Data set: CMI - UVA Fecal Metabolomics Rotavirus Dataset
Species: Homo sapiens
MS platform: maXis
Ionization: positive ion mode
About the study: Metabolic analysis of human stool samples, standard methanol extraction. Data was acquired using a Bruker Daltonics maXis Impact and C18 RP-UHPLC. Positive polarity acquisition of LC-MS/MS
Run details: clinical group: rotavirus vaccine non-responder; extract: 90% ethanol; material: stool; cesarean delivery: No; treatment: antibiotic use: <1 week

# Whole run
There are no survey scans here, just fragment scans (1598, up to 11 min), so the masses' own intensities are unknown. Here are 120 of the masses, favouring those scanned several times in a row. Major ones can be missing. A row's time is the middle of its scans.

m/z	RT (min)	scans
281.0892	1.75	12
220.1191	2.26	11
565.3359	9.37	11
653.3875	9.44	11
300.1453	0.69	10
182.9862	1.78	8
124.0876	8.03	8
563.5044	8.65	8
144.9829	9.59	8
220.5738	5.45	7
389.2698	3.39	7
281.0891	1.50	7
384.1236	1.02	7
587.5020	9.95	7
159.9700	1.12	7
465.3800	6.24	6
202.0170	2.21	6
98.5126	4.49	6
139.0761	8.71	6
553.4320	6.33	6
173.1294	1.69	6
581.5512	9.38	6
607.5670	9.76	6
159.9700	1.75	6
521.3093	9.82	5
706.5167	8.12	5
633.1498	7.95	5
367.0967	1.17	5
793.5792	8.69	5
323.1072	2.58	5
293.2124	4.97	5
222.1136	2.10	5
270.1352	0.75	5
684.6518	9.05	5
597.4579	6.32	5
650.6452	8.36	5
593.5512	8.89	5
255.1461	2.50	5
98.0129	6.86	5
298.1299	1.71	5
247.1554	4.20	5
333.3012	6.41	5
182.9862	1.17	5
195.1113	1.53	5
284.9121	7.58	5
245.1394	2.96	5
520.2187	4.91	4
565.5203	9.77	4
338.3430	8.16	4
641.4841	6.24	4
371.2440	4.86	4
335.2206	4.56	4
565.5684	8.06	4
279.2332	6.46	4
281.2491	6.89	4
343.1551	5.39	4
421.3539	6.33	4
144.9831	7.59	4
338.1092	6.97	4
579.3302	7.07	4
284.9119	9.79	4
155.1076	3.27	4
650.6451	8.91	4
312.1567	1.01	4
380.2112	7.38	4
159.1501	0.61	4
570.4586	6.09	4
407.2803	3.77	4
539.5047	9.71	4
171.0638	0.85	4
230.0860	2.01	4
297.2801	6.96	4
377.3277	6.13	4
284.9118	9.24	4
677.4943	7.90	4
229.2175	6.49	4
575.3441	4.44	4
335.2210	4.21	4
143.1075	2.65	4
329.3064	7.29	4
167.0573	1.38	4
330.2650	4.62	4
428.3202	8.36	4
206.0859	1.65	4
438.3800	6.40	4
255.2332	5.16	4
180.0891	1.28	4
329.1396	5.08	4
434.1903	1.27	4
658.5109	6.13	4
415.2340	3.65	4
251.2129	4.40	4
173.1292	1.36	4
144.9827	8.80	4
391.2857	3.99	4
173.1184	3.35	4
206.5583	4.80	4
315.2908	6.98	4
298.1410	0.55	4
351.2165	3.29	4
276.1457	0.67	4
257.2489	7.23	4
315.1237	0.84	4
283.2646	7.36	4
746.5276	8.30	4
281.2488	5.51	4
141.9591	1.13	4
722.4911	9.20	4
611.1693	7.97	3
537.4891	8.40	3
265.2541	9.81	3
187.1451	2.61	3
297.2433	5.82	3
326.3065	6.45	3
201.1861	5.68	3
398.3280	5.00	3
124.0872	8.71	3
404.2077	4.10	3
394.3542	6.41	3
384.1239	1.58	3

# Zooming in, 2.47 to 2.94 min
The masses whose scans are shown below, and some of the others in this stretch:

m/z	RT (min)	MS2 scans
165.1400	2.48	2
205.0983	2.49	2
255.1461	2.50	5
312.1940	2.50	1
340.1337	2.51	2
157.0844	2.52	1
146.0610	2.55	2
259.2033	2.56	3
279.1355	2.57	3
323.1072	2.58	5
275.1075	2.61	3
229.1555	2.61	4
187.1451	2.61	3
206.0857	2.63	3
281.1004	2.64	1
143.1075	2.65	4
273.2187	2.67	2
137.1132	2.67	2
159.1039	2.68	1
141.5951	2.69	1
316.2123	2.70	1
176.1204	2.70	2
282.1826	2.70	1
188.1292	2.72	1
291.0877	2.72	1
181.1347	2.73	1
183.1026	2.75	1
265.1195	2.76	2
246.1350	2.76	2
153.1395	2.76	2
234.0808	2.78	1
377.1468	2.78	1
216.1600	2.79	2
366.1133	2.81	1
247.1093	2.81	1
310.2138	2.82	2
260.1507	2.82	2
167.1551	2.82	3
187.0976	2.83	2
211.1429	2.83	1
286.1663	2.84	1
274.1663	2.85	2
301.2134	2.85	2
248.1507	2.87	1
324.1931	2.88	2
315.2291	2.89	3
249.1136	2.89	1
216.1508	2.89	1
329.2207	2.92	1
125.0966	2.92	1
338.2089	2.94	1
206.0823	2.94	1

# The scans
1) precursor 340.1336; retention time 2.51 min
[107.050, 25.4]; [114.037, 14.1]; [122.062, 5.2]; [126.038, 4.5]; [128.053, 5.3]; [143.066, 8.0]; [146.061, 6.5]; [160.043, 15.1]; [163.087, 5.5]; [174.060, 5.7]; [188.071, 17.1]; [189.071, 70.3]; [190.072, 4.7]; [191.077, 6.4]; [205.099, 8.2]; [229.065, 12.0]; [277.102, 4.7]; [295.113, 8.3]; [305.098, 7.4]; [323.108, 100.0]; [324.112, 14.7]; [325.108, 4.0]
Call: Likely CC1(C)SC(CNC(=O)C(N)c2ccc(O)cc2)NC1C(=O)O (C15H21N3O4S, [M+H]+). Likely class: Carboxylic acids and derivatives.
Fragment ions:
  323.108 C15H19N2O4S+ (loss of NH3)
  305.098 C15H17N2O3S+ (loss of H2O + NH3)
  295.113 C14H19N2O3S+ (loss of CH3NO)
  277.102 C14H17N2O2S+ (loss of CH5NO2)
  229.065 C9H13N2O3S+
  205.099 C11H13N2O2+
  188.071 C11H10NO2+
  174.060 C7H12NO2S+ (piece *CC1NC(C(=O)O)C(C)(C)S1)
  163.087 C9H11N2O+
  160.043 C6H10NO2S+ (piece *C1NC(C(=O)O)C(C)(C)S1)
  146.061 C9H8NO+
  128.053 C6H10NS+
  126.038 C6H8NS+
  114.037 C5H8NS+
  107.050 C7H7O+
Possible structures for C15H21N3O4S [M+H]+ (probability):
  CC1(C)SC(CNC(=O)C(N)c2ccc(O)cc2)NC1C(=O)O: 0.71
  none of these: 0.29

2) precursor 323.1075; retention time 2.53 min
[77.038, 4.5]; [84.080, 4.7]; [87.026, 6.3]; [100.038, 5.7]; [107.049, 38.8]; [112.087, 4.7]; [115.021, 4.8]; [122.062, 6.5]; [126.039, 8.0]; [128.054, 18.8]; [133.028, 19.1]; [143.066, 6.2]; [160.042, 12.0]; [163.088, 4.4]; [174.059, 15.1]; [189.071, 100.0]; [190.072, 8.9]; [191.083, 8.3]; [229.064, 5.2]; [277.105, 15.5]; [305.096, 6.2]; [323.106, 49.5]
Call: Elutes with scan 1, and together they fit one molecule, C15H21N3O4S, as [M+H]+ there and [M+H-NH3]+ here. That would make the ion C15H19N2O4S+.

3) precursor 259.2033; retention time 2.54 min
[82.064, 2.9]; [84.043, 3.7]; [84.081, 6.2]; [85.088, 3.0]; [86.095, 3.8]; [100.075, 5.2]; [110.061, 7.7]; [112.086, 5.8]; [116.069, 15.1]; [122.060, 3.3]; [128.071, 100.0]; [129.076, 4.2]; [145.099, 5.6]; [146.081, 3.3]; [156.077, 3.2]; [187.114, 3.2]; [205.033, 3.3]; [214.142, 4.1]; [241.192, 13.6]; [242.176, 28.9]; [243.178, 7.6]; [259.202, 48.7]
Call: Ion C13H27N2O3+, likely [M+H]+ of C13H26N2O3; structure open.
Fragment ions:
  259.202 C13H27N2O3+ (precursor)
  242.176 C13H24NO3+ (loss of NH3)
  241.192 C13H25N2O2+ (loss of H2O)
  128.071 C6H10NO2+
  100.075 C5H10NO+
  84.081 C5H10N+

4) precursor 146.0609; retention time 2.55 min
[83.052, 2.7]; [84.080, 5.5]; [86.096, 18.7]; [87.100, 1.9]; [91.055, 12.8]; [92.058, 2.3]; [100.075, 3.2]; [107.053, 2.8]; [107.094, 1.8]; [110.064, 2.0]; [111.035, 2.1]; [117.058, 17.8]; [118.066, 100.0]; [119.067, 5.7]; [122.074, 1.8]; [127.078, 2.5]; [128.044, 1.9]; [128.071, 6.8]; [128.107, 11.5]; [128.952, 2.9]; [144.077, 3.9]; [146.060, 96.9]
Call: The ion is C9H8NO+. This scan alone may not settle the call.
Fragment ions:
  146.060 C9H8NO+ (precursor)
  118.066 C8H8N+ (loss of CO)
  117.058 C8H7N+•
  91.055 C7H7+ (loss of C2HNO)

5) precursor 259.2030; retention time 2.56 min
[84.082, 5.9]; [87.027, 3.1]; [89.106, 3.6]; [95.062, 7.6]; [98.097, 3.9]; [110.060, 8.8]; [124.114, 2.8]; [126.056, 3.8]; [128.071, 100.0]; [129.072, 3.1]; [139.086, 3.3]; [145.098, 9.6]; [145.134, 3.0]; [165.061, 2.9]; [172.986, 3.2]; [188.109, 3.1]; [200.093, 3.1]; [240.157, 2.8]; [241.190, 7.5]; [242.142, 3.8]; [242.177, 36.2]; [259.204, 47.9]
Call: Ion C13H27N2O3+, likely [M+H]+ of C13H26N2O3; structure open.
Fragment ions:
  259.204 C13H27N2O3+ (precursor)
  242.177 C13H24NO3+ (loss of NH3)
  145.098 C6H13N2O2+
  128.071 C6H10NO2+
  110.060 C6H8NO+
  84.082 C5H10N+

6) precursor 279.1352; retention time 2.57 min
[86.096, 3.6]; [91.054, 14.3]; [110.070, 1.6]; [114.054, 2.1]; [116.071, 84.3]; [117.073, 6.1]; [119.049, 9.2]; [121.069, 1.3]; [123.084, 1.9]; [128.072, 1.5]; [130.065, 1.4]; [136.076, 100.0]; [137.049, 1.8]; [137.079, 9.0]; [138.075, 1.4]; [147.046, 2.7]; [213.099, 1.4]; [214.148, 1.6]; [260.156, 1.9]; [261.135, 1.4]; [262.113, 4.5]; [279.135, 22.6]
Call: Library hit: tyrosyl-proline; C14H18N2O4; [M+H]+; OC(=O)C1CCCN1C(=O)C(N)Cc1ccc(O)cc1. Isomers are not excluded. Compound class: Carboxylic acids and derivatives.
Fragment ions:
  279.135 C14H19N2O4+ (precursor)
  136.076 C8H10NO+ tyrosine immonium
  119.049 C8H7O+
  116.071 C5H10NO2+ (piece *N1CCCC1C(=O)O)
  91.054 C7H7+ benzyl/tropylium
  86.096 C5H12N+

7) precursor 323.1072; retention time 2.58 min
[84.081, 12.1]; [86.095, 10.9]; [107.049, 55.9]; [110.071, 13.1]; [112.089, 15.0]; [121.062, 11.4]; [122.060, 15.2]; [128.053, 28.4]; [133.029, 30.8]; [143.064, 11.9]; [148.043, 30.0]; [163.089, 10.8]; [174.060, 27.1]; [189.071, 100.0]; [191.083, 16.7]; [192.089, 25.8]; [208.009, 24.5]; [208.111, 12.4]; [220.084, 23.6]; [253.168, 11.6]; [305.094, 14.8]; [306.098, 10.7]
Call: Comes out with scan 1, and together they fit one molecule, C15H21N3O4S, as [M+H]+ there and [M+H-NH3]+ here. The ion is then C15H19N2O4S+.
Fragment ions:
  220.084 C11H12N2O3+•
  192.089 C10H12N2O2+•
  148.043 C5H10NO2S+
  143.064 C6H11N2S+
  133.029 C8H5O2+
  128.053 C6H10NS+
  122.060 C7H8NO+
  121.062 C3H9N2O3+
  107.049 C7H7O+
  84.081 C5H10N+

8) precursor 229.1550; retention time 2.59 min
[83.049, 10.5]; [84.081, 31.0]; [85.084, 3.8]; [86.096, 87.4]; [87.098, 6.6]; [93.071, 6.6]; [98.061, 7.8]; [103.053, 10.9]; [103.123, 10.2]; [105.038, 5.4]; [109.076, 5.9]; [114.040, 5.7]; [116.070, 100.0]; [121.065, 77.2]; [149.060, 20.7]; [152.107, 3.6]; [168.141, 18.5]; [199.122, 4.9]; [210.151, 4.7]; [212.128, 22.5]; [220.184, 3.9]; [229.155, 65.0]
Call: Ion C11H21N2O3+, likely [M+H]+ of C11H20N2O3; structure open. Likely class: Carboxylic acids and derivatives.
Fragment ions:
  229.155 C11H21N2O3+ (precursor)
  212.128 C11H18NO3+ (loss of NH3)
  121.065 C8H9O+
  116.070 C5H10NO2+
  109.076 C6H9N2+
  103.123 C5H15N2+
  93.071 C7H9+
  86.096 C5H12N+
  84.081 C5H10N+
  83.049 C5H7O+

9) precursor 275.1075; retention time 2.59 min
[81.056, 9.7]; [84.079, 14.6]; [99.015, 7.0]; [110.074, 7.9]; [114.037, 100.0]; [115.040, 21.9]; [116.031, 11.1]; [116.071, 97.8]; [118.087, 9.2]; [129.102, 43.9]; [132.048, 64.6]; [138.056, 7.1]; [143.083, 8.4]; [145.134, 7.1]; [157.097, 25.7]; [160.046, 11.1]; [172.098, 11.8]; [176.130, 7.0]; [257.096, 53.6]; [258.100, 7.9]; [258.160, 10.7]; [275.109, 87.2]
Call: Ion C11H19N2O4S+, likely [M+H]+ of C11H18N2O4S; structure open. Likely class: Carboxylic acids and derivatives. This scan alone may not settle the call.
Fragment ions:
  275.109 C11H19N2O4S+ (precursor)
  257.096 C11H17N2O3S+ (loss of H2O)
  172.098 C8H14NO3+
  157.097 C7H13N2O2+
  145.134 C7H17N2O+
  143.083 C6H11N2O2+
  138.056 C7H8NO2+
  132.048 C5H10NOS+
  129.102 C6H13N2O+
  118.087 C5H12NO2+
  116.071 C5H10NO2+
  114.037 C5H8NS+

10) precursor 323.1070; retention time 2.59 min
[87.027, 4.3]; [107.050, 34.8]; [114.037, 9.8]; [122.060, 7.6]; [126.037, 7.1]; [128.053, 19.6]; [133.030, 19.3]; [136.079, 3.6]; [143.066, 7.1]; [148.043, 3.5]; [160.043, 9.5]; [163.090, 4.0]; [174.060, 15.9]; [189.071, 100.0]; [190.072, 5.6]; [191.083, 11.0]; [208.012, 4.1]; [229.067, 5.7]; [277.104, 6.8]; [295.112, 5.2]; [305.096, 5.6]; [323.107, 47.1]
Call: Comes out with scan 1, and together they fit one molecule, C15H21N3O4S, as [M+H]+ there and [M+H-NH3]+ here. The ion is then C15H19N2O4S+.
Fragment ions:
  323.107 C15H19N2O4S+ (precursor)
  305.096 C15H17N2O3S+ (loss of H2O)
  295.112 C14H19N2O3S+ (loss of CO)
  191.083 C10H11N2O2+
  189.071 C7H13N2O2S+
  174.060 C7H12NO2S+
  160.043 C6H10NO2S+
  133.030 C8H5O2+
  128.053 C6H10NS+
  126.037 C6H8NS+
  122.060 C7H8NO+
  114.037 C5H8NS+
  107.050 C7H7O+
  87.027 C4H7S+

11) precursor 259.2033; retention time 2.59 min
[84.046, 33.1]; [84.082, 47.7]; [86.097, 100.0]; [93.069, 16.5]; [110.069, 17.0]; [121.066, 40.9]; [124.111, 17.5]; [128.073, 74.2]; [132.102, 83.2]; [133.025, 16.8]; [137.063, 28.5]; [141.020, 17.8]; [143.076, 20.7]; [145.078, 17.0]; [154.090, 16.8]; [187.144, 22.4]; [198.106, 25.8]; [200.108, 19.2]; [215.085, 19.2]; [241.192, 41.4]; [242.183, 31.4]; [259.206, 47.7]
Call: Best ion formula, uncertain: C13H27N2O3+.

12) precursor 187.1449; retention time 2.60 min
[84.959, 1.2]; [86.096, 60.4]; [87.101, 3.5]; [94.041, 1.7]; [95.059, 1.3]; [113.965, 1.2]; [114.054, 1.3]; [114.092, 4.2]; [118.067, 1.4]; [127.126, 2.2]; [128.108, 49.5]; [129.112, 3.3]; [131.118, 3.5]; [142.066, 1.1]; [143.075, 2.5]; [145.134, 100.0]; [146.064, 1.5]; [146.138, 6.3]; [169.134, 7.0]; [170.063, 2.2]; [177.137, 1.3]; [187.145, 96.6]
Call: Level 2: N-(5-acetamidopentyl)acetamide | C9H18N2O2 | [M+H]+ | CC(=O)NCCCCCNC(C)=O. Compound class: Carboxylic acids and derivatives.
Fragment ions:
  187.145 C9H19N2O2+ (precursor)
  169.134 C9H17N2O+ (loss of H2O)
  145.134 C7H17N2O+ (loss of C2H2O)
  131.118 C6H15N2O+ (loss of C3H4O)
  128.108 C7H14NO+ (piece *CCCCCNC(C)=O)
  114.092 C6H12NO+ (piece *CCCCNC(C)=O)
  86.096 C5H12N+

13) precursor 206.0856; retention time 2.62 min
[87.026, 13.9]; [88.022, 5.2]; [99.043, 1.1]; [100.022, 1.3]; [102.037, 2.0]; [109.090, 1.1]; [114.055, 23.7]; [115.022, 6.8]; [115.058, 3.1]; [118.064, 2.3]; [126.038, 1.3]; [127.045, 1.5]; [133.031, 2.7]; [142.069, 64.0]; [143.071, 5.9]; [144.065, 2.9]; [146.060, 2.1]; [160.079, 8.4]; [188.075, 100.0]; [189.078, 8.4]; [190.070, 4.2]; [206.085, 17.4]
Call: Ion C8H16NO3S+, likely [M+H]+ of C8H15NO3S; structure open. Likely class: Carboxylic acids and derivatives.
Fragment ions:
  206.085 C8H16NO3S+ (precursor)
  188.075 C8H14NO2S+ (loss of H2O)
  160.079 C7H14NOS+ (loss of CH2O2)
  142.069 C7H12NS+ (loss of CH2O2 + H2O)
  115.022 C5H7OS+ (loss of C3H9NO2)
  114.055 C5H8NO2+ (loss of C3H8OS)
  88.022 C3H6NS+
  87.026 C4H7S+

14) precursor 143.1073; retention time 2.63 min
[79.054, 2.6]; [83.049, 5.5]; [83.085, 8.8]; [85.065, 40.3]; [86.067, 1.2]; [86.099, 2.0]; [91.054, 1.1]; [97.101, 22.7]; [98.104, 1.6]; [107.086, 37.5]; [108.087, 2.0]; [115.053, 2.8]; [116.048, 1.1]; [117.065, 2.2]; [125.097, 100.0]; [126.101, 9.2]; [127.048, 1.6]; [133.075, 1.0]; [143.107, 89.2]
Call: Ion C8H15O2+, likely [M+H]+ of C8H14O2; structure open.
Fragment ions:
  143.107 C8H15O2+ (precursor)
  125.097 C8H13O+ (loss of H2O)
  107.086 C8H11+ (loss of 2 H2O)
  97.101 C7H13+ (loss of CH2O2)
  85.065 C5H9O+ (loss of C3H6O)
  83.085 C6H11+ (loss of C2H4O2)
  83.049 C5H7O+ (loss of C3H8O)

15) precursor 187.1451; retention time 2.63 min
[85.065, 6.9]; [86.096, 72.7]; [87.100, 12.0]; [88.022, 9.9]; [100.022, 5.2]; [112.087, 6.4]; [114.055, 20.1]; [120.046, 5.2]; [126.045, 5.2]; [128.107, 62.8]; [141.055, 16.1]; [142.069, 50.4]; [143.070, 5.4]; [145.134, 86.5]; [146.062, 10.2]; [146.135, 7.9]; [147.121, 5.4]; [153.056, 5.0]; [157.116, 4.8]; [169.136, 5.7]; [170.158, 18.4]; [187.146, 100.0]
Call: Ion C9H19N2O2+, likely [M+H]+ of C9H18N2O2; structure open. Likely class: Carboxylic acids and derivatives.
Fragment ions:
  187.146 C9H19N2O2+ (precursor)
  145.134 C7H17N2O+ (loss of C2H2O)
  128.107 C7H14NO+ (loss of C2H5NO)
  114.055 C5H8NO2+ (loss of C4H11N)
  86.096 C5H12N+
  85.065 C5H9O+
Possible structures for C9H18N2O2 [M+H]+ (probability):
  N-(5-acetamidopentyl)acetamide, CC(=O)NCCCCCNC(C)=O: 0.20
  none of these: 0.80

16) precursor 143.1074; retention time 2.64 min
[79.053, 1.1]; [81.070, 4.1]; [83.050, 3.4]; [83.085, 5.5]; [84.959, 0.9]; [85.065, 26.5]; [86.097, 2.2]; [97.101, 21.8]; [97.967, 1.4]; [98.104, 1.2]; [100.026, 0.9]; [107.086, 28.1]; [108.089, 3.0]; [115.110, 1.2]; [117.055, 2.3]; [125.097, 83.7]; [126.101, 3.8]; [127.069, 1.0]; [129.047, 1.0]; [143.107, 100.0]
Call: Ion C8H15O2+, likely [M+H]+ of C8H14O2; structure open.
Fragment ions:
  143.107 C8H15O2+ (precursor)
  125.097 C8H13O+ (loss of H2O)
  107.086 C8H11+ (loss of 2 H2O)
  97.101 C7H13+ (loss of CH2O2)
  85.065 C5H9O+ (loss of C3H6O)
  83.085 C6H11+ (loss of C2H4O2)
  83.050 C5H7O+ (loss of C3H8O)
  81.070 C6H9+ (loss of C2H6O2)

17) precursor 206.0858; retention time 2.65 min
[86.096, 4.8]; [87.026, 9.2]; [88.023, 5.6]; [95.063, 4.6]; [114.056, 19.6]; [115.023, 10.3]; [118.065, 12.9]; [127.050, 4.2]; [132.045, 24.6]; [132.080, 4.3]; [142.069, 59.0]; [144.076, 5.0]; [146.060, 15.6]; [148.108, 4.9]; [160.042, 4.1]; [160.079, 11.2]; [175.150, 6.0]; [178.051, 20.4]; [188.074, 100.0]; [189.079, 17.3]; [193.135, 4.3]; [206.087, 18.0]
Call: Tentatively N-propanoyl-methionine, CCC(=O)NC(CCSC)C(=O)O (C8H15NO3S, [M+H]+). Likely class: Carboxylic acids and derivatives. This scan alone may not settle the call.
Fragment ions:
  206.087 C8H16NO3S+ (precursor)
  188.074 C8H14NO2S+ (loss of H2O)
  160.079 C7H14NOS+ (loss of CH2O2)
  142.069 C7H12NS+ (loss of CH2O2 + H2O)
  118.065 C8H8N+
  114.056 C5H8NO2+ (loss of C3H8OS)
  86.096 C5H12N+
Possible structures for C8H15NO3S [M+H]+ (probability):
  N-propanoyl-methionine, CCC(=O)NC(CCSC)C(=O)O: 0.66
  none of these: 0.34

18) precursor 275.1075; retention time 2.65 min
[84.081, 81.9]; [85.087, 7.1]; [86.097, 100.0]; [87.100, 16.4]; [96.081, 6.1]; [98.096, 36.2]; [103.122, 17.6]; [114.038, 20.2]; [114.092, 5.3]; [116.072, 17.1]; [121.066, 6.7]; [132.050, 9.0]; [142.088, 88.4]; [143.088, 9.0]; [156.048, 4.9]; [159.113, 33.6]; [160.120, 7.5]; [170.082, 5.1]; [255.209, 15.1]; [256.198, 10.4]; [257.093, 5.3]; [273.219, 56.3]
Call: Ion C11H19N2O4S+, likely [M+H]+ of C11H18N2O4S; structure open. Likely class: Carboxylic acids and derivatives. This scan alone may not settle the call.
Fragment ions:
  170.082 C8H12NO3+
  159.113 C7H15N2O2+
  156.048 C7H10NOS+
  142.088 C7H12NO2+
  121.066 C8H9O+
  116.072 C5H10NO2+
  114.092 C6H12NO+
  114.038 C5H8NS+
  98.096 C6H12N+
  96.081 C6H10N+
  86.097 C5H12N+
  84.081 C5H10N+

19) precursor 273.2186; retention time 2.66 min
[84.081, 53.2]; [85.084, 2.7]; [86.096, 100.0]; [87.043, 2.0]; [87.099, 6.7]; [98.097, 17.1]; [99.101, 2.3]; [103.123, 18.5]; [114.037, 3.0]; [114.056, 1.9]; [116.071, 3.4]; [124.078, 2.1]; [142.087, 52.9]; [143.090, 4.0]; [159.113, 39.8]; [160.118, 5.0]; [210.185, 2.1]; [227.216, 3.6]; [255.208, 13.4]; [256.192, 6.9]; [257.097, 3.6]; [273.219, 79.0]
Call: Ion C14H29N2O3+, likely [M+H]+ of C14H28N2O3; structure open.
Fragment ions:
  273.219 C14H29N2O3+ (precursor)
  256.192 C14H26NO3+ (loss of NH3)
  255.208 C14H27N2O2+ (loss of H2O)
  159.113 C7H15N2O2+
  142.087 C7H12NO2+
  103.123 C5H15N2+
  98.097 C6H12N+
  86.096 C5H12N+
  84.081 C5H10N+

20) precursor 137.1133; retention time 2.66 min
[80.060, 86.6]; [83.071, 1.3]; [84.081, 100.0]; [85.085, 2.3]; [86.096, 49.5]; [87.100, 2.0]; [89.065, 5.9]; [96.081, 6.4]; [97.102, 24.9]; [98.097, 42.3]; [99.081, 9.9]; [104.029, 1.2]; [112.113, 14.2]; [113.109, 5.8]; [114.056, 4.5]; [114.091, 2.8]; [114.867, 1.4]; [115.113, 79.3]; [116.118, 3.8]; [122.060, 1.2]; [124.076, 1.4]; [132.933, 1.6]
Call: Unknown.

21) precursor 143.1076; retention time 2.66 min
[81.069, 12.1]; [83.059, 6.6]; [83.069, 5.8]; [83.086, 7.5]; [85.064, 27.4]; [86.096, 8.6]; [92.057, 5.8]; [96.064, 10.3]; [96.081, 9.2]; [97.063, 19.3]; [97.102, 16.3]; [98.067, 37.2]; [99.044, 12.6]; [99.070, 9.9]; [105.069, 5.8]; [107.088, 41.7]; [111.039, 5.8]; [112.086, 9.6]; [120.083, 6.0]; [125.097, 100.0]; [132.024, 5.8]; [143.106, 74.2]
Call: The ion is C8H15O2+. This scan alone may not settle the call.

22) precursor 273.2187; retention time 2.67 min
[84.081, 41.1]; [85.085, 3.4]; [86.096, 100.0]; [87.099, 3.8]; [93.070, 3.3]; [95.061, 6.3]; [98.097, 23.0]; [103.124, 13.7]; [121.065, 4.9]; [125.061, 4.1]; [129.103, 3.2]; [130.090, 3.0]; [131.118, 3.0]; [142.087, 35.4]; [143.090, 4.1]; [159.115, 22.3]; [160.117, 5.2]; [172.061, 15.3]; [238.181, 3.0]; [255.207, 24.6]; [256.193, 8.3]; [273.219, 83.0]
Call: Ion C14H29N2O3+, likely [M+H]+ of C14H28N2O3; structure open.
Fragment ions:
  273.219 C14H29N2O3+ (precursor)
  256.193 C14H26NO3+ (loss of NH3)
  255.207 C14H27N2O2+ (loss of H2O)
  142.087 C7H12NO2+
  121.065 C8H9O+
  103.124 C5H15N2+
  98.097 C6H12N+
  95.061 C5H7N2+
  86.096 C5H12N+
  84.081 C5H10N+

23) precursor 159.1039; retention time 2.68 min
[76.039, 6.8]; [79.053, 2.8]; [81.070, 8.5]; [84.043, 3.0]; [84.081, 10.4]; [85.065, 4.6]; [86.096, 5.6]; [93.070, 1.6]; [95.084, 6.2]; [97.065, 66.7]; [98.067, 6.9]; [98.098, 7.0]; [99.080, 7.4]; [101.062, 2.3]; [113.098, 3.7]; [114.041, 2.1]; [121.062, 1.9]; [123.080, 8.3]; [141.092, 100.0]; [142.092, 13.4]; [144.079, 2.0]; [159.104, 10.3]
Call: Neutral losses: H2O to 141.092. Fragments with one fitting formula: 141.092 C8H13O2+, 98.098 C6H12N+, 81.070 C6H9+.

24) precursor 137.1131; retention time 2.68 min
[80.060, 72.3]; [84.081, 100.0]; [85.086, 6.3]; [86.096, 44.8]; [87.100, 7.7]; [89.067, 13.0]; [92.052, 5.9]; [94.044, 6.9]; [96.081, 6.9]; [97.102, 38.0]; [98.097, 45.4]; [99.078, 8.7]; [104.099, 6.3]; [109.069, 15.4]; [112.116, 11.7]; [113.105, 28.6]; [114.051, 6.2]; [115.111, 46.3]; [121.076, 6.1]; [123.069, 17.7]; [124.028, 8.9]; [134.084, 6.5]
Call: Unknown.

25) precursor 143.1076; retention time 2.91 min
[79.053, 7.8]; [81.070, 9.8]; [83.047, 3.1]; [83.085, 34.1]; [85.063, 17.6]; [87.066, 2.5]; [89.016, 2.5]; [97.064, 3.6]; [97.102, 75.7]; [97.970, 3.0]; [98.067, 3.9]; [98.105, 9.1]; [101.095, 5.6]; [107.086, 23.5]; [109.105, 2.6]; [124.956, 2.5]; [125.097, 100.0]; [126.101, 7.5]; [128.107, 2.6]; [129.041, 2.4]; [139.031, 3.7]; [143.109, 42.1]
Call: Ion C8H15O2+, likely [M+H]+ of C8H14O2; structure open. Likely class: Lactones.
Fragment ions:
  125.097 C8H13O+ (loss of H2O)
  107.086 C8H11+ (loss of 2 H2O)
  97.102 C7H13+ (loss of CH2O2)
  83.085 C6H11+ (loss of C2H4O2)
  81.070 C6H9+ (loss of C2H6O2)
Possible structures for C8H14O2 [M+H]+ (probability):
  CCCC1CCCC(=O)O1: 0.38
  gamma-Octanolactone, CCCCC1CCC(=O)O1: 0.12
  none of these: 0.50

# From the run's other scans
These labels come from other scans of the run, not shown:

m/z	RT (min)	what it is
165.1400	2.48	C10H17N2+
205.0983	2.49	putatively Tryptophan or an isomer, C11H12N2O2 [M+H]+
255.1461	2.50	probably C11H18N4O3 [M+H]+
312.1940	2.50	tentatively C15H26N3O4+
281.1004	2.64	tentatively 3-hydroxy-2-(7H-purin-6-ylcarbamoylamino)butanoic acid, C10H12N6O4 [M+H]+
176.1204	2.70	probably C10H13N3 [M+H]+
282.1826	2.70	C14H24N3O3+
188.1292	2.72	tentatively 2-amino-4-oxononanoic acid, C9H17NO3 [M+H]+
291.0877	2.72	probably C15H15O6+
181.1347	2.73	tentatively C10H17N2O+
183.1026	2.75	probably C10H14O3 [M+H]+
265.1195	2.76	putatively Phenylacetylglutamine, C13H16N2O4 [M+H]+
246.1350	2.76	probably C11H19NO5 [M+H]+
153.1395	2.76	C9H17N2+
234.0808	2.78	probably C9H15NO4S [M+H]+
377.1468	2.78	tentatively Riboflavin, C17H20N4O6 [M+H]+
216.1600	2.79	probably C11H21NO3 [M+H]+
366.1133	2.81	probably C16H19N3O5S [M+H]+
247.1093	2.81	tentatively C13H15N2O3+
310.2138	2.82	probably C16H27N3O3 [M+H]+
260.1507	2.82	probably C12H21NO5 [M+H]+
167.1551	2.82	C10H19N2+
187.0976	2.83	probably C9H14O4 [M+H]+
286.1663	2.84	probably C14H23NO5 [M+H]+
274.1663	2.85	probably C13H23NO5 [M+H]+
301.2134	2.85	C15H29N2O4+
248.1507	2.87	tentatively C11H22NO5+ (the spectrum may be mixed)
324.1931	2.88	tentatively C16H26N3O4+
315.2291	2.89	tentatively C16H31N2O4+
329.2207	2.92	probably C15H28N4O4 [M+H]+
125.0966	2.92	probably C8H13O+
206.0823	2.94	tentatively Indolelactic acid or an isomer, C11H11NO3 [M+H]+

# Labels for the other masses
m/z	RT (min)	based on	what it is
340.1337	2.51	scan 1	likely CC1(C)SC(CNC(=O)C(N)c2ccc(O)cc2)NC1C(=O)O, C15H21N3O4S [M+H]+
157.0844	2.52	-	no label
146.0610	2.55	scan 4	probably C9H8NO+
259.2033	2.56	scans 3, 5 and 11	probably C13H26N2O3 [M+H]+
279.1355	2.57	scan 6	putatively tyrosyl-proline, C14H18N2O4 [M+H]+
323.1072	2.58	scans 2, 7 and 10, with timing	probably [M+H-NH3]+ of the molecule that gives 340.1337 (likely CC1(C)SC(CNC(=O)C(N)c2ccc(O)cc2)NC1C(=O)O)
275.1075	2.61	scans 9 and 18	probably C11H18N2O4S [M+H]+
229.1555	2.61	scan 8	probably C11H20N2O3 [M+H]+
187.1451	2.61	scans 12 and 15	putatively N-(5-acetamidopentyl)acetamide, C9H18N2O2 [M+H]+
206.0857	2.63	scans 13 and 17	tentatively N-propanoyl-methionine, C8H15NO3S [M+H]+
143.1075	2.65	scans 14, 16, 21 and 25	probably C8H14O2 [M+H]+
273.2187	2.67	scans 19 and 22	probably C14H28N2O3 [M+H]+
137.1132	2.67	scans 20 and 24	no label
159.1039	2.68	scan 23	no label
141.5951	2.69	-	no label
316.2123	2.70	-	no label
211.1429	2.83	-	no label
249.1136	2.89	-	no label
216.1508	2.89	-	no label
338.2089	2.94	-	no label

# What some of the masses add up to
- At 2.51 min, 2 masses probably come from one molecule, likely CC1(C)SC(CNC(=O)C(N)c2ccc(O)cc2)NC1C(=O)O (C15H21N3O4S): 340.1337 [M+H]+ and 323.1072 [M+H-NH3]+.